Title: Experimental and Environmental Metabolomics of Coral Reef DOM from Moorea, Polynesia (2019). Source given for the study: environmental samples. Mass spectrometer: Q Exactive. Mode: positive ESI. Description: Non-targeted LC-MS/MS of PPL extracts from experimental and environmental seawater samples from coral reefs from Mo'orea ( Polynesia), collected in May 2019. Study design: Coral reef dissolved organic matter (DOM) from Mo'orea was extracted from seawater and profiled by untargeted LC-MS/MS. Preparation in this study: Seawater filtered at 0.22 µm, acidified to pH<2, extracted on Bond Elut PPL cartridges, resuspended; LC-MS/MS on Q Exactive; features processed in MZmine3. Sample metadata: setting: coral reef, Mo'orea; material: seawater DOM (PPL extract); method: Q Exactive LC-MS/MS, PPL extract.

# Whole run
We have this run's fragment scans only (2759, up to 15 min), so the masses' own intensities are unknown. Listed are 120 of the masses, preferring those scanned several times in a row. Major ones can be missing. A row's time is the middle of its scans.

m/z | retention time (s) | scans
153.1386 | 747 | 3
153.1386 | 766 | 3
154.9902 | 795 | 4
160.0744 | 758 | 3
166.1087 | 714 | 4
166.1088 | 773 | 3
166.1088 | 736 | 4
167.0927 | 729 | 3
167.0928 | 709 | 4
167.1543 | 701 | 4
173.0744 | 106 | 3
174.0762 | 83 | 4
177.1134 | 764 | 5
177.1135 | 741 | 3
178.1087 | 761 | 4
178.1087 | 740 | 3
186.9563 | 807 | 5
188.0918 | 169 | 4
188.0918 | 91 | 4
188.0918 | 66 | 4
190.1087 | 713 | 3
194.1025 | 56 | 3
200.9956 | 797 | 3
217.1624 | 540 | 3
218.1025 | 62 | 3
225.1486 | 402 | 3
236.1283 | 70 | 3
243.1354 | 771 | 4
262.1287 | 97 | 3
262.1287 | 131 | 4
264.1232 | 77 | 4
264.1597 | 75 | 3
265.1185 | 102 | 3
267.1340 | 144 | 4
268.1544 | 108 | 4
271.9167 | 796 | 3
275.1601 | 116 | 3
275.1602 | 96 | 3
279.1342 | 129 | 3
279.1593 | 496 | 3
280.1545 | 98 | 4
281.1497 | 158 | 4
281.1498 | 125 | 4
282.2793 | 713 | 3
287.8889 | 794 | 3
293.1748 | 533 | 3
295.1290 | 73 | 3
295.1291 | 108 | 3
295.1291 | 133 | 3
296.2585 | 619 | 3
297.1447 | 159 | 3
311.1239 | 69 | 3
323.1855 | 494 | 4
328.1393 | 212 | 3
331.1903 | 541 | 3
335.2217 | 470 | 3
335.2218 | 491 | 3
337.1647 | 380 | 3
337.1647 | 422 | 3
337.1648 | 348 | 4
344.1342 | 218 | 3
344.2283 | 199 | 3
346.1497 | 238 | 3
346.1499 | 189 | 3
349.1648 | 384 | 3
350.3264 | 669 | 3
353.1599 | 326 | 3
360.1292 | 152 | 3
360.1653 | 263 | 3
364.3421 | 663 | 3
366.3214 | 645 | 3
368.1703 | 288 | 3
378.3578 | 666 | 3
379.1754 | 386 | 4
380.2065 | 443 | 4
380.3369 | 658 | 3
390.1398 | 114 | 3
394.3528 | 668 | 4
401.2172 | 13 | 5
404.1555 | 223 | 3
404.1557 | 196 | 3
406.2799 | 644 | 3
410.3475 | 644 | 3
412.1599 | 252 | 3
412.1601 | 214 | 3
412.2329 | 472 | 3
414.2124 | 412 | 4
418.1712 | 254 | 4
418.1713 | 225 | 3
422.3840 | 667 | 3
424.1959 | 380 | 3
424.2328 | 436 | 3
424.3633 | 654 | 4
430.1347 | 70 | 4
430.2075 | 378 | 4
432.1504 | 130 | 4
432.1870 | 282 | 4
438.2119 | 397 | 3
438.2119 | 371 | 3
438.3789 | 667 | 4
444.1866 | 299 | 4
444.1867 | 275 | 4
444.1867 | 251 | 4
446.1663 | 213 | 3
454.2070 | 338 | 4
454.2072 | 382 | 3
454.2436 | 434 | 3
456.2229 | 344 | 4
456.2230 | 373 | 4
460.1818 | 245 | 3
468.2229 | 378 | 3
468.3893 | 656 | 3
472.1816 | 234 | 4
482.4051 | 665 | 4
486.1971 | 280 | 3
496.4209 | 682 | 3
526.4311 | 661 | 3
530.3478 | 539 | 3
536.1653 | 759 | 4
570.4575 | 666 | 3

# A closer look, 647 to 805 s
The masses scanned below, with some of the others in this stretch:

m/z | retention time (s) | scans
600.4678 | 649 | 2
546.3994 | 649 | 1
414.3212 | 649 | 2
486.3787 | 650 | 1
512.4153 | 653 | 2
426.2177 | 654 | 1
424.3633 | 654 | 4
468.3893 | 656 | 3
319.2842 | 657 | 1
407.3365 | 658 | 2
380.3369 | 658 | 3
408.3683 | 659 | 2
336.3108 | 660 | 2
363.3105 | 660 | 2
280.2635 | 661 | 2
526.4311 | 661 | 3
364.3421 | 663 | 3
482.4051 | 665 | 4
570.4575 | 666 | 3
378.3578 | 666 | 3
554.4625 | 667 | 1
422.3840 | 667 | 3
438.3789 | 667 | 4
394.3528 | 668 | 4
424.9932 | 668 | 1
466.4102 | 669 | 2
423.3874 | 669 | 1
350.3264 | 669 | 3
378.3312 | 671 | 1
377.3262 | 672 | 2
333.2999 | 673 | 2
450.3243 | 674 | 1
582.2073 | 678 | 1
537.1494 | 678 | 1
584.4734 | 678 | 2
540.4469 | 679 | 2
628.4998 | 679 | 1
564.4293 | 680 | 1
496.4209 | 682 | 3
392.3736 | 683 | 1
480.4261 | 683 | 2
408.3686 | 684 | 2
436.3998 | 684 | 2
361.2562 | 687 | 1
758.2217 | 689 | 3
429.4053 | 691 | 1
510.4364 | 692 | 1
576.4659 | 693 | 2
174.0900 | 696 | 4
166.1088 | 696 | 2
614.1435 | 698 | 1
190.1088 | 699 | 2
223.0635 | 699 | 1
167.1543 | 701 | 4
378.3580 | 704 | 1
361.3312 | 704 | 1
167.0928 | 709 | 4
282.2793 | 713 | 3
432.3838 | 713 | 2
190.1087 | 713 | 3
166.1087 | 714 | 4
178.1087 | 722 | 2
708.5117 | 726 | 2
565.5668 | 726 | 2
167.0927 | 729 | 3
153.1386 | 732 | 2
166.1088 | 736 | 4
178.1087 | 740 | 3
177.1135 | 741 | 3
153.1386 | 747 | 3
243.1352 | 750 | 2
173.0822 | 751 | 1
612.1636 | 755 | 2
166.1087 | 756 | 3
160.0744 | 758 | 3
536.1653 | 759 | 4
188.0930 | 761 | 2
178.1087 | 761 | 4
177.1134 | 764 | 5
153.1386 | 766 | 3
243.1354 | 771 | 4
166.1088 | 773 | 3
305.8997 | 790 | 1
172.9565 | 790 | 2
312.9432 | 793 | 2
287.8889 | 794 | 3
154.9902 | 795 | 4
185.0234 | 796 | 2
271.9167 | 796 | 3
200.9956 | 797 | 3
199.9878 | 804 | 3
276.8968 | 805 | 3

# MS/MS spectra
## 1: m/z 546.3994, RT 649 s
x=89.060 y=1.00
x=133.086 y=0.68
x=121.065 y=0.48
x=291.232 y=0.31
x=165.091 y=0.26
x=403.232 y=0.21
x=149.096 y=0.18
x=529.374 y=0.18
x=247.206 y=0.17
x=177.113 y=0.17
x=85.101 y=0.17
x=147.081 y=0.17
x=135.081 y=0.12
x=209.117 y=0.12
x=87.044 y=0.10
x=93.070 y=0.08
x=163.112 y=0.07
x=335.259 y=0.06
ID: Tentatively CCCCCCCCCc1ccc(OCCOCCOCCOCCOCCOCCOCCO)cc1 or a related isomer (C29H52O8, [M+NH4]+). (p = 0.52). Likely class: Benzene and substituted derivatives.
Structure candidates for C29H52O8 [M+NH4]+, most likely first: CCCCCCCCCc1ccc(OCCOCCOCCOCCOCCOCCOCCO)cc1 22% | CCCCCCC(C)(C)c1ccc(OCCOCCOCCOCCOCCOCCOCCO)cc1 18% | not listed 60%

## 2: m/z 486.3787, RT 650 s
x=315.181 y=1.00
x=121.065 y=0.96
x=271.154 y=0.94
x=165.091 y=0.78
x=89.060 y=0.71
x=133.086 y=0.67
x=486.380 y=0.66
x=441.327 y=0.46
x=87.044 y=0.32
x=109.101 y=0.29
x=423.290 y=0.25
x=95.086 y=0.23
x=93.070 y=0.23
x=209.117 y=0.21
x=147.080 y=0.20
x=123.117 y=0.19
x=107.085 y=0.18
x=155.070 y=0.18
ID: C27H52NO6+; most likely C27H48O6 as [M+NH4]+. No structure assigned. (p = 0.91)

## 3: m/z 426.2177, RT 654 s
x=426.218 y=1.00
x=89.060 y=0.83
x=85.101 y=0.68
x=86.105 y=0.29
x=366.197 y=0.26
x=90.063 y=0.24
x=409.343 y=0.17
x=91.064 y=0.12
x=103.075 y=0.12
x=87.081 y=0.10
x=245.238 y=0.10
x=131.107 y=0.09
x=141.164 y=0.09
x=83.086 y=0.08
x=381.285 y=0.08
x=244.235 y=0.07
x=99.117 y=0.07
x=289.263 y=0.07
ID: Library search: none. No formula scored well. Neutral losses: C2H4O2 to 366.197. Small ions: 131.107 C7H15O2+, 103.075 C5H11O2+, 89.060 C4H9O2+, 87.081 C5H11O+, 85.101 C6H13+.

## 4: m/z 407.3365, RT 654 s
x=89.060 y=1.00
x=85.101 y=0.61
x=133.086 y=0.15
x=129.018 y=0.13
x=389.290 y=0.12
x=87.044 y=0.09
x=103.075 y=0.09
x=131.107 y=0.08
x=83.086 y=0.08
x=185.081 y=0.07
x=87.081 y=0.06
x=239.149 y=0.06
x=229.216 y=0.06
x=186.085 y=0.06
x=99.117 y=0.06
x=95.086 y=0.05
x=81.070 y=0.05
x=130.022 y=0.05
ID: C22H47O6+; most likely C22H46O6 as [M+H]+. No structure assigned. (p = 0.96)

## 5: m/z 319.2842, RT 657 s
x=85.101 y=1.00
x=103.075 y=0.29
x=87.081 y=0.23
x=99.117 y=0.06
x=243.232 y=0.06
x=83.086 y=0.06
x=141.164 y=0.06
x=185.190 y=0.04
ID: Ion formula C18H39O4+; adduct and structure open. (p = 1.00) Likely class: Organooxygen compounds.

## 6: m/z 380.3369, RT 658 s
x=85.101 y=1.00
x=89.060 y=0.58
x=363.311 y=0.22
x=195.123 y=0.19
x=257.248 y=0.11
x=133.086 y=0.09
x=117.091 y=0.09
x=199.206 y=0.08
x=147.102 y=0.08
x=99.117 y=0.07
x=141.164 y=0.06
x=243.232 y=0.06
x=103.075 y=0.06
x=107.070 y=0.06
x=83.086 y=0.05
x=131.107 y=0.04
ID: C20H46NO5+; most likely C20H42O5 as [M+NH4]+. No structure assigned. (p = 0.97) Likely class: Organooxygen compounds.

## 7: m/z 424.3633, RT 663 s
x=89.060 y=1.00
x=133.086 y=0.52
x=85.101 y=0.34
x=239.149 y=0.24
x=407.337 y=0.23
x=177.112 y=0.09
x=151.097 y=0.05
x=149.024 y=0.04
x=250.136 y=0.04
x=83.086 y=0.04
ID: Elutes with scan 4, and together they fit one molecule, C22H46O6, as [M+H]+ there and [M+NH4]+ here. [M+NH4]+ of C22H46O6; probably Laureth-5, CCCCCCCCCCCCOCCOCCOCCOCCOCCO or a near isomer. (p = 0.81)

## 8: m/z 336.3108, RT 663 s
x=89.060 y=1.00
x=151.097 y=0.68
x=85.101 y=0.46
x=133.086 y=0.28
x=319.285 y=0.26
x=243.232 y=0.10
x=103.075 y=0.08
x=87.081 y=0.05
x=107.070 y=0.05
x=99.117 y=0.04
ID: [M+NH4]+ of C18H38O4; probably Triethylene Glycol Monododecyl Ether, CCCCCCCCCCCCOCCOCCOCCO or a near isomer. (p = 0.72)

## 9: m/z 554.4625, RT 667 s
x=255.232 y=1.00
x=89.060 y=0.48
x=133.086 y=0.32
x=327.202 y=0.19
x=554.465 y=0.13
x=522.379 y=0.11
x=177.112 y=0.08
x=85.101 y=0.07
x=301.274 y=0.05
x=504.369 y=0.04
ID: Ion formula probably C29H64NO8+. (p = 0.56).
Structure candidates for C29H60O8 [M+NH4]+, most likely first: CCCCCCCCCCCCCCCOCCOCCOCCOCCOCCOCCOCCO 36% | not listed 64%

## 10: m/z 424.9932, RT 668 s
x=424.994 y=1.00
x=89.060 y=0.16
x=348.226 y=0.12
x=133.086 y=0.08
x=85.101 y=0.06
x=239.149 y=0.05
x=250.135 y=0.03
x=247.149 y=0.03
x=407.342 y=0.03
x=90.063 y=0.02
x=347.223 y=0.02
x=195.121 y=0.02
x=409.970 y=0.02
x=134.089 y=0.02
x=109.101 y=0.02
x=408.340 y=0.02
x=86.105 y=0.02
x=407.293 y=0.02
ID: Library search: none. No formula scored well. Small ions: 133.086 C6H13O3+, 109.101 C8H13+, 89.060 C4H9O2+, 85.101 C6H13+.

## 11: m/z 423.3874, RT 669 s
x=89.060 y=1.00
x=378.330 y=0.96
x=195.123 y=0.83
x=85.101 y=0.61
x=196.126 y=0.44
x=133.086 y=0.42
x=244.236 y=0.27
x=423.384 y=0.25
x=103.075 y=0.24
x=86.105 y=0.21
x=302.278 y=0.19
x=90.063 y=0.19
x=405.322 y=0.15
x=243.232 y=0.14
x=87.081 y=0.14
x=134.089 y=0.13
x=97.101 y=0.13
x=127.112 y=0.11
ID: C23H52NO5+; most likely C23H48O5 as [M+NH4]+. No structure assigned. The selected precursor is its M+1 isotope peak. (p = 0.86)

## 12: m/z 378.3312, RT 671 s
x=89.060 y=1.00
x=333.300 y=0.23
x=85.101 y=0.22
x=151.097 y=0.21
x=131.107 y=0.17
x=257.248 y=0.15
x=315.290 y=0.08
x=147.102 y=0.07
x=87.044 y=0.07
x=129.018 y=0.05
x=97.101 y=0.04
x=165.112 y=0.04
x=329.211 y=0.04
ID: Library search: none. No formula scored well. Small ions: 151.097 C6H15O4+, 147.102 C7H15O3+, 131.107 C7H15O2+, 89.060 C4H9O2+, 85.101 C6H13+.

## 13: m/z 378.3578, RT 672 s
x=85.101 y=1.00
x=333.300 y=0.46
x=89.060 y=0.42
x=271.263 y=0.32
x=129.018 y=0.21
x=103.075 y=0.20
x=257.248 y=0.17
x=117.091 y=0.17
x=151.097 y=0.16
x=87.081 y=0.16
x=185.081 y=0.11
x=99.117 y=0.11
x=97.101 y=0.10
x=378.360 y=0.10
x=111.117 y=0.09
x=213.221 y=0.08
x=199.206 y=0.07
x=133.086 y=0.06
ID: Tentatively 2-[2-(2-pentadecoxyethoxy)ethoxy]ethanol, CCCCCCCCCCCCCCCOCCOCCOCCO or a related isomer (C21H44O4, [M+NH4]+). (p = 0.51).
Structure candidates for C21H44O4 [M+NH4]+, most likely first: 2-[2-(2-pentadecoxyethoxy)ethoxy]ethanol, CCCCCCCCCCCCCCCOCCOCCOCCO 27% | not listed 73%

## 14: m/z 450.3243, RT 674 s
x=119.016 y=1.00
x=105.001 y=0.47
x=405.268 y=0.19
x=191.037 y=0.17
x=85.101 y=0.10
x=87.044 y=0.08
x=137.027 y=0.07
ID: C23H48NO5S+; most likely C23H44O5S as [M+NH4]+. No structure assigned. (p = 0.83). Likely class: Carboxylic acids and derivatives.
Structure candidates for C23H44O5S [M+NH4]+, most likely first: CCCCCCCCCCCCCCCCOC(=O)CCS(=O)CCC(=O)OC (in silico) 14% | not listed 86%

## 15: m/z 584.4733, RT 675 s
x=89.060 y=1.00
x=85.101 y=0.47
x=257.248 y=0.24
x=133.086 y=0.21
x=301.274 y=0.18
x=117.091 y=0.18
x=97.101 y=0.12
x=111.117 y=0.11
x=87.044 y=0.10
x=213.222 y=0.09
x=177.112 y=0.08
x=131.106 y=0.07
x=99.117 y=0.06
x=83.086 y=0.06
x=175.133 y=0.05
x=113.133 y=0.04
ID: Tentatively CCCCCCCCOCCOCCOCCOCCOCCOCCOCCOCCOCCCCCC or a related isomer (C30H62O9, [M+NH4]+). (p = 0.52)

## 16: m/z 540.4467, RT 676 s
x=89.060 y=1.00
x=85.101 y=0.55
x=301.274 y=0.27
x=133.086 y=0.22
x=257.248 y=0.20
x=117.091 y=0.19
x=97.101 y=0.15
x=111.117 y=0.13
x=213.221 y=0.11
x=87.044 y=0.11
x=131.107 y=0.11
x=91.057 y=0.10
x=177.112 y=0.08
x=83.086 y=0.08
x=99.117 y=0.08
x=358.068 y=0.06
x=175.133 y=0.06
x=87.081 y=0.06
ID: Tentatively CCCCCCCCCCCCCCOCCOCCOCCOCCOCCOCCOCCO or a related isomer (C28H58O8, [M+NH4]+). (p = 0.52).
Structure candidates for C28H58O8 [M+NH4]+, most likely first: CCCCCCCCCCCCCCOCCOCCOCCOCCOCCOCCOCCO 16% | CCCCCCCCCCCCOCC(C)OCC(C)OCCOCCOCCOCCOCCO 6% | not listed 78%

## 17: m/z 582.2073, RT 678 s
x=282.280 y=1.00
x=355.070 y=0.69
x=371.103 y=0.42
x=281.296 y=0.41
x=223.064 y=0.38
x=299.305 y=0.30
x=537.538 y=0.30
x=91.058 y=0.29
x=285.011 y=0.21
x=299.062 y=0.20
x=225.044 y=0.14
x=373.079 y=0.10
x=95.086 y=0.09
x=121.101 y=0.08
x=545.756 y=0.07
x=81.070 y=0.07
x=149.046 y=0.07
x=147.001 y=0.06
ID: Likely siloxane background ion. (p = 0.95)

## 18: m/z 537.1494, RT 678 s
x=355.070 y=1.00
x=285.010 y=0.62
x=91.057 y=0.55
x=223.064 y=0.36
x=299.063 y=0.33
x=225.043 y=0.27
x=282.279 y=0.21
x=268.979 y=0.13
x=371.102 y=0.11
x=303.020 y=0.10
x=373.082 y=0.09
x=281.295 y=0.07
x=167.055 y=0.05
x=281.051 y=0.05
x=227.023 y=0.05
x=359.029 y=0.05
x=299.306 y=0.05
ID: Likely siloxane background ion. (p = 0.95)

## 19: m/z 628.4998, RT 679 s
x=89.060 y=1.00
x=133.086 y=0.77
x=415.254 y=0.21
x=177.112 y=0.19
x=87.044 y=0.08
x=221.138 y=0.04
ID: Tentatively CCCCCCCCCCCCCCOCCOCCOCCOCCOCCOCCOCCOCCOCCO or a related isomer (C32H66O10, [M+NH4]+). (p = 0.66)

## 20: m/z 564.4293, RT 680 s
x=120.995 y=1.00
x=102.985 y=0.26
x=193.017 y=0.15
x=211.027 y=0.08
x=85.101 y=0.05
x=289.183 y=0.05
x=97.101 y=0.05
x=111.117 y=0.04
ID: Ion formula C30H62NO6S+; adduct and structure open. (p = 0.92)

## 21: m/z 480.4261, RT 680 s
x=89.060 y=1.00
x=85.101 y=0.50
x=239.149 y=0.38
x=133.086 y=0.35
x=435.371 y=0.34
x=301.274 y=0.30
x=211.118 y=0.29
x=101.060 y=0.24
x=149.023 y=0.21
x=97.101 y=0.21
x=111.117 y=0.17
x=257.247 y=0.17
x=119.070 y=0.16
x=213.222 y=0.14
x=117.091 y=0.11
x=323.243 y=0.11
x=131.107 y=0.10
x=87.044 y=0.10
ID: Tentatively 2-[2-[2-[2-(2-hexadecoxyethoxy)ethoxy]ethoxy]ethoxy]ethanol, CCCCCCCCCCCCCCCCOCCOCCOCCOCCOCCO or a related isomer (C26H54O6, [M+NH4]+). (p = 0.52).
Structure candidates for C26H54O6 [M+NH4]+, most likely first: 2-[2-[2-[2-(2-hexadecoxyethoxy)ethoxy]ethoxy]ethoxy]ethanol, CCCCCCCCCCCCCCCCOCCOCCOCCOCCOCCO 27% | not listed 73%

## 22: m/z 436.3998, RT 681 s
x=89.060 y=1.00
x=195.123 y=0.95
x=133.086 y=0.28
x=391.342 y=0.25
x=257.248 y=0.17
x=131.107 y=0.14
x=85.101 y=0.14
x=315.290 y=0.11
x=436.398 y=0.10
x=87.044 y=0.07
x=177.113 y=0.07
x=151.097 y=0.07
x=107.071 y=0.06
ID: Tentatively 2-[2-[2-(2-hexadecoxyethoxy)ethoxy]ethoxy]ethanol, CCCCCCCCCCCCCCCCOCCOCCOCCOCCO or a related isomer (C24H50O5, [M+NH4]+). (p = 0.62) Likely class: Organooxygen compounds.

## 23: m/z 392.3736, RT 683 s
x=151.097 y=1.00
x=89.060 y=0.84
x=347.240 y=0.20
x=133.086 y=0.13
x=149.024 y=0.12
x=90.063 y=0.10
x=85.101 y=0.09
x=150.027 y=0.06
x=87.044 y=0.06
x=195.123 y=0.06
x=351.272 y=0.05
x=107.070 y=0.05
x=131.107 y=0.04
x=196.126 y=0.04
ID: C22H50NO4+; most likely C22H46O4 as [M+NH4]+. No structure assigned. (p = 0.84).
Structure candidates for C22H46O4 [M+NH4]+, most likely first: 2-[2-(2-hexadecoxyethoxy)ethoxy]ethanol, CCCCCCCCCCCCCCCCOCCOCCOCCO 54% | not listed 46%

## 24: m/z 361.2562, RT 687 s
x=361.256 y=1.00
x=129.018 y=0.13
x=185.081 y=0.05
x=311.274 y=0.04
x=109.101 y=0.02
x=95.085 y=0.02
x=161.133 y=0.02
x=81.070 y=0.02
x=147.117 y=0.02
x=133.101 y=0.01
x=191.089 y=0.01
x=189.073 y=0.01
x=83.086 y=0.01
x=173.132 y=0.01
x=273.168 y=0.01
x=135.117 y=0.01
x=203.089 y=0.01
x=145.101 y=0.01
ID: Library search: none. No formula scored well. Small ions: 161.133 C12H17+, 129.018 C5H5O4+, 109.101 C8H13+, 95.085 C7H11+, 81.070 C6H9+.

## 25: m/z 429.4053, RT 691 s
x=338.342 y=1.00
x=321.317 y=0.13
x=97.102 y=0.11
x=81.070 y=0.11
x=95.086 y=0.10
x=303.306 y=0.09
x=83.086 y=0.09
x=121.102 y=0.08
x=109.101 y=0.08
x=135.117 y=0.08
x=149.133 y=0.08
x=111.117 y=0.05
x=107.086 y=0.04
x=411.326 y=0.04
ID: Ion formula C25H53N2O3+; adduct and structure open. (p = 0.97)

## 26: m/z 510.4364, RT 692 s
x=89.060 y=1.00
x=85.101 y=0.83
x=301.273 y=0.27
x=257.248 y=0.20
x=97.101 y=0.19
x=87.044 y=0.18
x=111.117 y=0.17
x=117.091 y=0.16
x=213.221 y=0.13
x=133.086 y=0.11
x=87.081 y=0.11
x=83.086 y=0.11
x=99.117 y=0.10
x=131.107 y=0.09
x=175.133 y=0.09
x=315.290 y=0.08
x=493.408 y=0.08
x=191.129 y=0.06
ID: Tentatively CCCCCCCCCCCCCCCOCCOCCOCCOCCOCCOCCO or a related isomer (C27H56O7, [M+NH4]+). (p = 0.52)

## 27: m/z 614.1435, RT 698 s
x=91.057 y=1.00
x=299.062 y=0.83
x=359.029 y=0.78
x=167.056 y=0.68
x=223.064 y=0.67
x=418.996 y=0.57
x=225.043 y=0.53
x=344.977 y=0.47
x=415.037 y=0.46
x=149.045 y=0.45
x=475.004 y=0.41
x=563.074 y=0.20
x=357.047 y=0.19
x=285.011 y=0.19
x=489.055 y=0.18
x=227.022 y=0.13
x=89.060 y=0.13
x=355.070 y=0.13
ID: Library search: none. No formula scored well. Small ions: 149.045 C5H9O5+, 89.060 C4H9O2+.

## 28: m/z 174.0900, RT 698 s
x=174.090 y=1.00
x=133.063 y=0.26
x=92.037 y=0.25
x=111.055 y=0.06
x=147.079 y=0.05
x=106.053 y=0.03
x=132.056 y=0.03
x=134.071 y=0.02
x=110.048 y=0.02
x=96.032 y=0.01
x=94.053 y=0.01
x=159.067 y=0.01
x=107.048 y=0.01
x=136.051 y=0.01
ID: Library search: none. No formula scored well. Neutral losses: HCN to 147.079. Small ions: 134.071 C7H8N3+, 132.056 C7H6N3+.

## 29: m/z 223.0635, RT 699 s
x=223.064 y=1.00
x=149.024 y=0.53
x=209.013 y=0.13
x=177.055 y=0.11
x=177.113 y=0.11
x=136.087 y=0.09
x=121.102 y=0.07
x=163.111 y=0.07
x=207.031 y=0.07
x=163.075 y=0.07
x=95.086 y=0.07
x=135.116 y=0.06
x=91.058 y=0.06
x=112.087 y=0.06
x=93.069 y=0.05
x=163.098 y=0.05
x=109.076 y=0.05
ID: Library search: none. No formula scored well. Small ions: 163.098 C8H11N4+, 136.087 C7H10N3+, 109.076 C6H9N2+, 95.086 C7H11+.

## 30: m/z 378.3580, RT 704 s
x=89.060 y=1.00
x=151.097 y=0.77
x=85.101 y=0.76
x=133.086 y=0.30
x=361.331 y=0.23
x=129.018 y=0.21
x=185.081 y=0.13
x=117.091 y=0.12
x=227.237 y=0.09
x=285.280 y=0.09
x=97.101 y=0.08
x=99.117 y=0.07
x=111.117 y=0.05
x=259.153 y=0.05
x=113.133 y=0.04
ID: Tentatively 2-[2-(2-pentadecoxyethoxy)ethoxy]ethanol, CCCCCCCCCCCCCCCOCCOCCOCCO or a related isomer (C21H44O4, [M+NH4]+). (p = 0.63)

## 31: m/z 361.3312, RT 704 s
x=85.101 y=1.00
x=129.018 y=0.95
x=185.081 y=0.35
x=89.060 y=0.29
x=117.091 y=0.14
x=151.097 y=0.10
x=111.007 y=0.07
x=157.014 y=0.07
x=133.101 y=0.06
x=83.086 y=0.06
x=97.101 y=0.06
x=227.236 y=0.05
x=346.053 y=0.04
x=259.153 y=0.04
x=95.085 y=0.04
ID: Elutes with scan 30, and the two masses fit one molecule, C21H44O4, as [M+NH4]+ there and [M+H]+ here. That would make the ion C21H45O4+.
Structure candidates for C21H44O4 [M+H]+, most likely first: 2-[2-(2-pentadecoxyethoxy)ethoxy]ethanol, CCCCCCCCCCCCCCCOCCOCCOCCO 18% | 2-[2-[2-(3,7,11-trimethyldodecoxy)ethoxy]ethoxy]ethanol, CC(C)CCCC(C)CCCC(C)CCOCCOCCOCCO 4% | not listed 78%

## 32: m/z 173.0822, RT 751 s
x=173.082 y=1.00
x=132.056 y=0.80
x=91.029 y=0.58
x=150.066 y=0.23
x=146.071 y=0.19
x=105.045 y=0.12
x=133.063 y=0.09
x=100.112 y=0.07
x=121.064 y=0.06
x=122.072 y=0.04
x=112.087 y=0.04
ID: Ion formula C9H9N4+; adduct and structure open. (p = 0.93)

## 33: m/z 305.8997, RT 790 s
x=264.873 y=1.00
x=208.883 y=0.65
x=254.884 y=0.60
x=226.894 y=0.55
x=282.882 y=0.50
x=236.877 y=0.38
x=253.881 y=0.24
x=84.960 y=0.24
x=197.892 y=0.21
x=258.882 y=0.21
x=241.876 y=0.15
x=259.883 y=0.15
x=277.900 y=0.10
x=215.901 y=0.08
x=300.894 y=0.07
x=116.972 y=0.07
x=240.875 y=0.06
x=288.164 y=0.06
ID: Likely inorganic or metal-containing ion. (p = 0.80)

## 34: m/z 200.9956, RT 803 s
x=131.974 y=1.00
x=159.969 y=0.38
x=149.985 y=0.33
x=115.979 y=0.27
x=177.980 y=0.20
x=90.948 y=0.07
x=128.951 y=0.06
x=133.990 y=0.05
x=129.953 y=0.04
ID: Likely inorganic or metal-containing ion. (p = 0.80)

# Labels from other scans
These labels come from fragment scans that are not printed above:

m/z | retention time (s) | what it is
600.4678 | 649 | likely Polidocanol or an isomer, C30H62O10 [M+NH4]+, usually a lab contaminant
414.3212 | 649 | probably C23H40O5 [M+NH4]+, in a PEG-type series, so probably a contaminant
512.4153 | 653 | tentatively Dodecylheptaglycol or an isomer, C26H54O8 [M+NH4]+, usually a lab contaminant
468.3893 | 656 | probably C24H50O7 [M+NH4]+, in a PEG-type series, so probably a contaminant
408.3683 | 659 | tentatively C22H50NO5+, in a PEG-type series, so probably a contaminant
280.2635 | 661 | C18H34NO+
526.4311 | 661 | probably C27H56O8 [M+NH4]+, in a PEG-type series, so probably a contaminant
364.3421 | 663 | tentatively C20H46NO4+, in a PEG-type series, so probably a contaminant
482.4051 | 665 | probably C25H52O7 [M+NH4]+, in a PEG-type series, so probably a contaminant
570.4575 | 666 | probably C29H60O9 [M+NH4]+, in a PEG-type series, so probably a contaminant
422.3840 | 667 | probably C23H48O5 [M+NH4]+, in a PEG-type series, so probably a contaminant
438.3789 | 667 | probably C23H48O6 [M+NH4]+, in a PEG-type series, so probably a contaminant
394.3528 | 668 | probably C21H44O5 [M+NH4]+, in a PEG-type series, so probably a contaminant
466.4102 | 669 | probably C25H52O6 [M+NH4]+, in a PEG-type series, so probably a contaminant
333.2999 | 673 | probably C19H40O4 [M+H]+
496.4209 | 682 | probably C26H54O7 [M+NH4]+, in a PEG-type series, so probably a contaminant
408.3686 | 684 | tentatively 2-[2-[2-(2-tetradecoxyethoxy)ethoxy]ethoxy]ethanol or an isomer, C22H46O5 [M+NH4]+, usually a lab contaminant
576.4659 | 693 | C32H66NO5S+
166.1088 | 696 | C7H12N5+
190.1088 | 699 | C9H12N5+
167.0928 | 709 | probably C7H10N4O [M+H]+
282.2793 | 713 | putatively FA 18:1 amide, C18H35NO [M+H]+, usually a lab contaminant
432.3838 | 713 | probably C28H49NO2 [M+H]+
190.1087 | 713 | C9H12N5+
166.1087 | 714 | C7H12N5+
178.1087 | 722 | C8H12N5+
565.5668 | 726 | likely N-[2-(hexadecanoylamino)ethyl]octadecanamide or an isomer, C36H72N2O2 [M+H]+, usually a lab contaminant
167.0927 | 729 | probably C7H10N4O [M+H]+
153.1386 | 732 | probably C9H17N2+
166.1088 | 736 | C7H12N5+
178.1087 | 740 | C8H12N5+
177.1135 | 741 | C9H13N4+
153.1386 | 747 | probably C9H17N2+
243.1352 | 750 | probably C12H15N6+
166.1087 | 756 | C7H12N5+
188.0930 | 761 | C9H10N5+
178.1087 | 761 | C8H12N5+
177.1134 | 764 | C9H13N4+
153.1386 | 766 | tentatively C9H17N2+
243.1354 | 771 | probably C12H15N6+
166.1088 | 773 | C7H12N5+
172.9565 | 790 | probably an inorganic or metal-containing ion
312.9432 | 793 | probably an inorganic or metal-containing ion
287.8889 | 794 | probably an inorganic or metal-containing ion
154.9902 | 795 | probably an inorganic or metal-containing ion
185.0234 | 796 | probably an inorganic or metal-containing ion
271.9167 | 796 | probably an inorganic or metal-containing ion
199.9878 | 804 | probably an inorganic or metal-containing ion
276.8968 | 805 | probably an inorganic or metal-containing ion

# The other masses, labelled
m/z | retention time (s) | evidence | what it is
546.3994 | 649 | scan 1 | tentatively CCCCCCCCCc1ccc(OCCOCCOCCOCCOCCOCCOCCO)cc1 or an isomer, C29H52O8 [M+NH4]+, usually a lab contaminant
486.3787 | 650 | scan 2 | probably C27H48O6 [M+NH4]+
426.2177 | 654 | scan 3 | unknown
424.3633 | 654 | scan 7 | likely Laureth-5 or an isomer, C22H46O6 [M+NH4]+, usually a lab contaminant
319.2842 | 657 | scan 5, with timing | probably [M+H]+ of the molecule that gives 336.3108 (likely Triethylene Glycol Monododecyl Ether or an isomer), usually a lab contaminant
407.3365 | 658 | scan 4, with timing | probably [M+H]+ of the molecule that gives 424.3633 (likely Laureth-5 or an isomer), usually a lab contaminant
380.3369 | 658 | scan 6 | probably C20H42O5 [M+NH4]+, in a PEG-type series, so probably a contaminant
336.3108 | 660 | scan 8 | likely Triethylene Glycol Monododecyl Ether or an isomer, C18H38O4 [M+NH4]+, usually a lab contaminant
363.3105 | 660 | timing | probably [M+H]+ of the molecule that gives 380.3369 (C20H42O5), in a PEG-type series, so probably a contaminant
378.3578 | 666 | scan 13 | tentatively 2-[2-(2-pentadecoxyethoxy)ethoxy]ethanol or an isomer, C21H44O4 [M+NH4]+, usually a lab contaminant
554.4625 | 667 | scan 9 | tentatively C29H64NO8+, in a PEG-type series, so probably a contaminant
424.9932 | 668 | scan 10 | unknown
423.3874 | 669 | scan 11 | perhaps an isotope peak of C23H52NO5+
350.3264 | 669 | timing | probably [M+NH4]+ of the molecule that gives 333.2999 (C19H40O4)
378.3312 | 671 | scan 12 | unknown
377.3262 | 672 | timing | probably [M+H]+ of the molecule that gives 394.3528 (C21H44O5), in a PEG-type series, so probably a contaminant
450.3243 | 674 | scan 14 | probably C23H44O5S [M+NH4]+
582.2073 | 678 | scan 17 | probably a siloxane background ion
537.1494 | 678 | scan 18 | probably a siloxane background ion
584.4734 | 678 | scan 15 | tentatively CCCCCCCCOCCOCCOCCOCCOCCOCCOCCOCCOCCCCCC or an isomer, C30H62O9 [M+NH4]+, usually a lab contaminant
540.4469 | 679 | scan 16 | tentatively CCCCCCCCCCCCCCOCCOCCOCCOCCOCCOCCOCCO or an isomer, C28H58O8 [M+NH4]+, usually a lab contaminant
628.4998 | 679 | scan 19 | tentatively CCCCCCCCCCCCCCOCCOCCOCCOCCOCCOCCOCCOCCOCCO or an isomer, C32H66O10 [M+NH4]+, usually a lab contaminant
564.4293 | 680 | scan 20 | C30H62NO6S+
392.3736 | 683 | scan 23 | probably C22H46O4 [M+NH4]+
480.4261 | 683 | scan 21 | tentatively 2-[2-[2-[2-(2-hexadecoxyethoxy)ethoxy]ethoxy]ethoxy]ethanol or an isomer, C26H54O6 [M+NH4]+, usually a lab contaminant
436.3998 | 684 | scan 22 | tentatively 2-[2-[2-(2-hexadecoxyethoxy)ethoxy]ethoxy]ethanol or an isomer, C24H50O5 [M+NH4]+, usually a lab contaminant
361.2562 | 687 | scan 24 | unknown
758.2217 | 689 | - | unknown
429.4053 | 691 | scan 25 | C25H53N2O3+
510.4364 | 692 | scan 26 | tentatively CCCCCCCCCCCCCCCOCCOCCOCCOCCOCCOCCO or an isomer, C27H56O7 [M+NH4]+, usually a lab contaminant
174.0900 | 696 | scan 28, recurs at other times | unknown (perhaps background, or a peak's tail)
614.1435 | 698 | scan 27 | unknown
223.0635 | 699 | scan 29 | unknown
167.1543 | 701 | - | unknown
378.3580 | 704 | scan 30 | tentatively 2-[2-(2-pentadecoxyethoxy)ethoxy]ethanol or an isomer, C21H44O4 [M+NH4]+, usually a lab contaminant
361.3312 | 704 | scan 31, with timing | probably [M+H]+ of the molecule that gives 378.3580 (tentatively 2-[2-(2-pentadecoxyethoxy)ethoxy]ethanol or an isomer), usually a lab contaminant
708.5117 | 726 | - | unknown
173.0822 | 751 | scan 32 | C9H9N4+
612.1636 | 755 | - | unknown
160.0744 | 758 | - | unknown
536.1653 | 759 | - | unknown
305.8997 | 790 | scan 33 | probably an inorganic or metal-containing ion
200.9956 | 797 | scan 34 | probably an inorganic or metal-containing ion

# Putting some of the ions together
- At 654 s, 2 masses probably come from one molecule, likely Laureth-5 or an isomer (C22H46O6), usually a lab contaminant: 424.3633 [M+NH4]+ and 407.3365 [M+H]+.
- At 658 s, 2 masses probably come from one molecule, C20H42O5, in a PEG-type series, so probably a contaminant: 380.3369 [M+NH4]+ and 363.3105 [M+H]+.
- At 660 s, 2 masses probably come from one molecule, likely Triethylene Glycol Monododecyl Ether or an isomer (C18H38O4), usually a lab contaminant: 336.3108 [M+NH4]+ and 319.2842 [M+H]+.
- At 668 s, 2 masses probably come from one molecule, C21H44O5, in a PEG-type series, so probably a contaminant: 394.3528 [M+NH4]+ and 377.3262 [M+H]+.
- At 673 s, 2 masses probably come from one molecule, C19H40O4: 333.2999 [M+H]+ and 350.3264 [M+NH4]+.
- At 704 s, 2 masses probably come from one molecule, tentatively 2-[2-(2-pentadecoxyethoxy)ethoxy]ethanol or an isomer (C21H44O4), usually a lab contaminant: 378.3580 [M+NH4]+ and 361.3312 [M+H]+.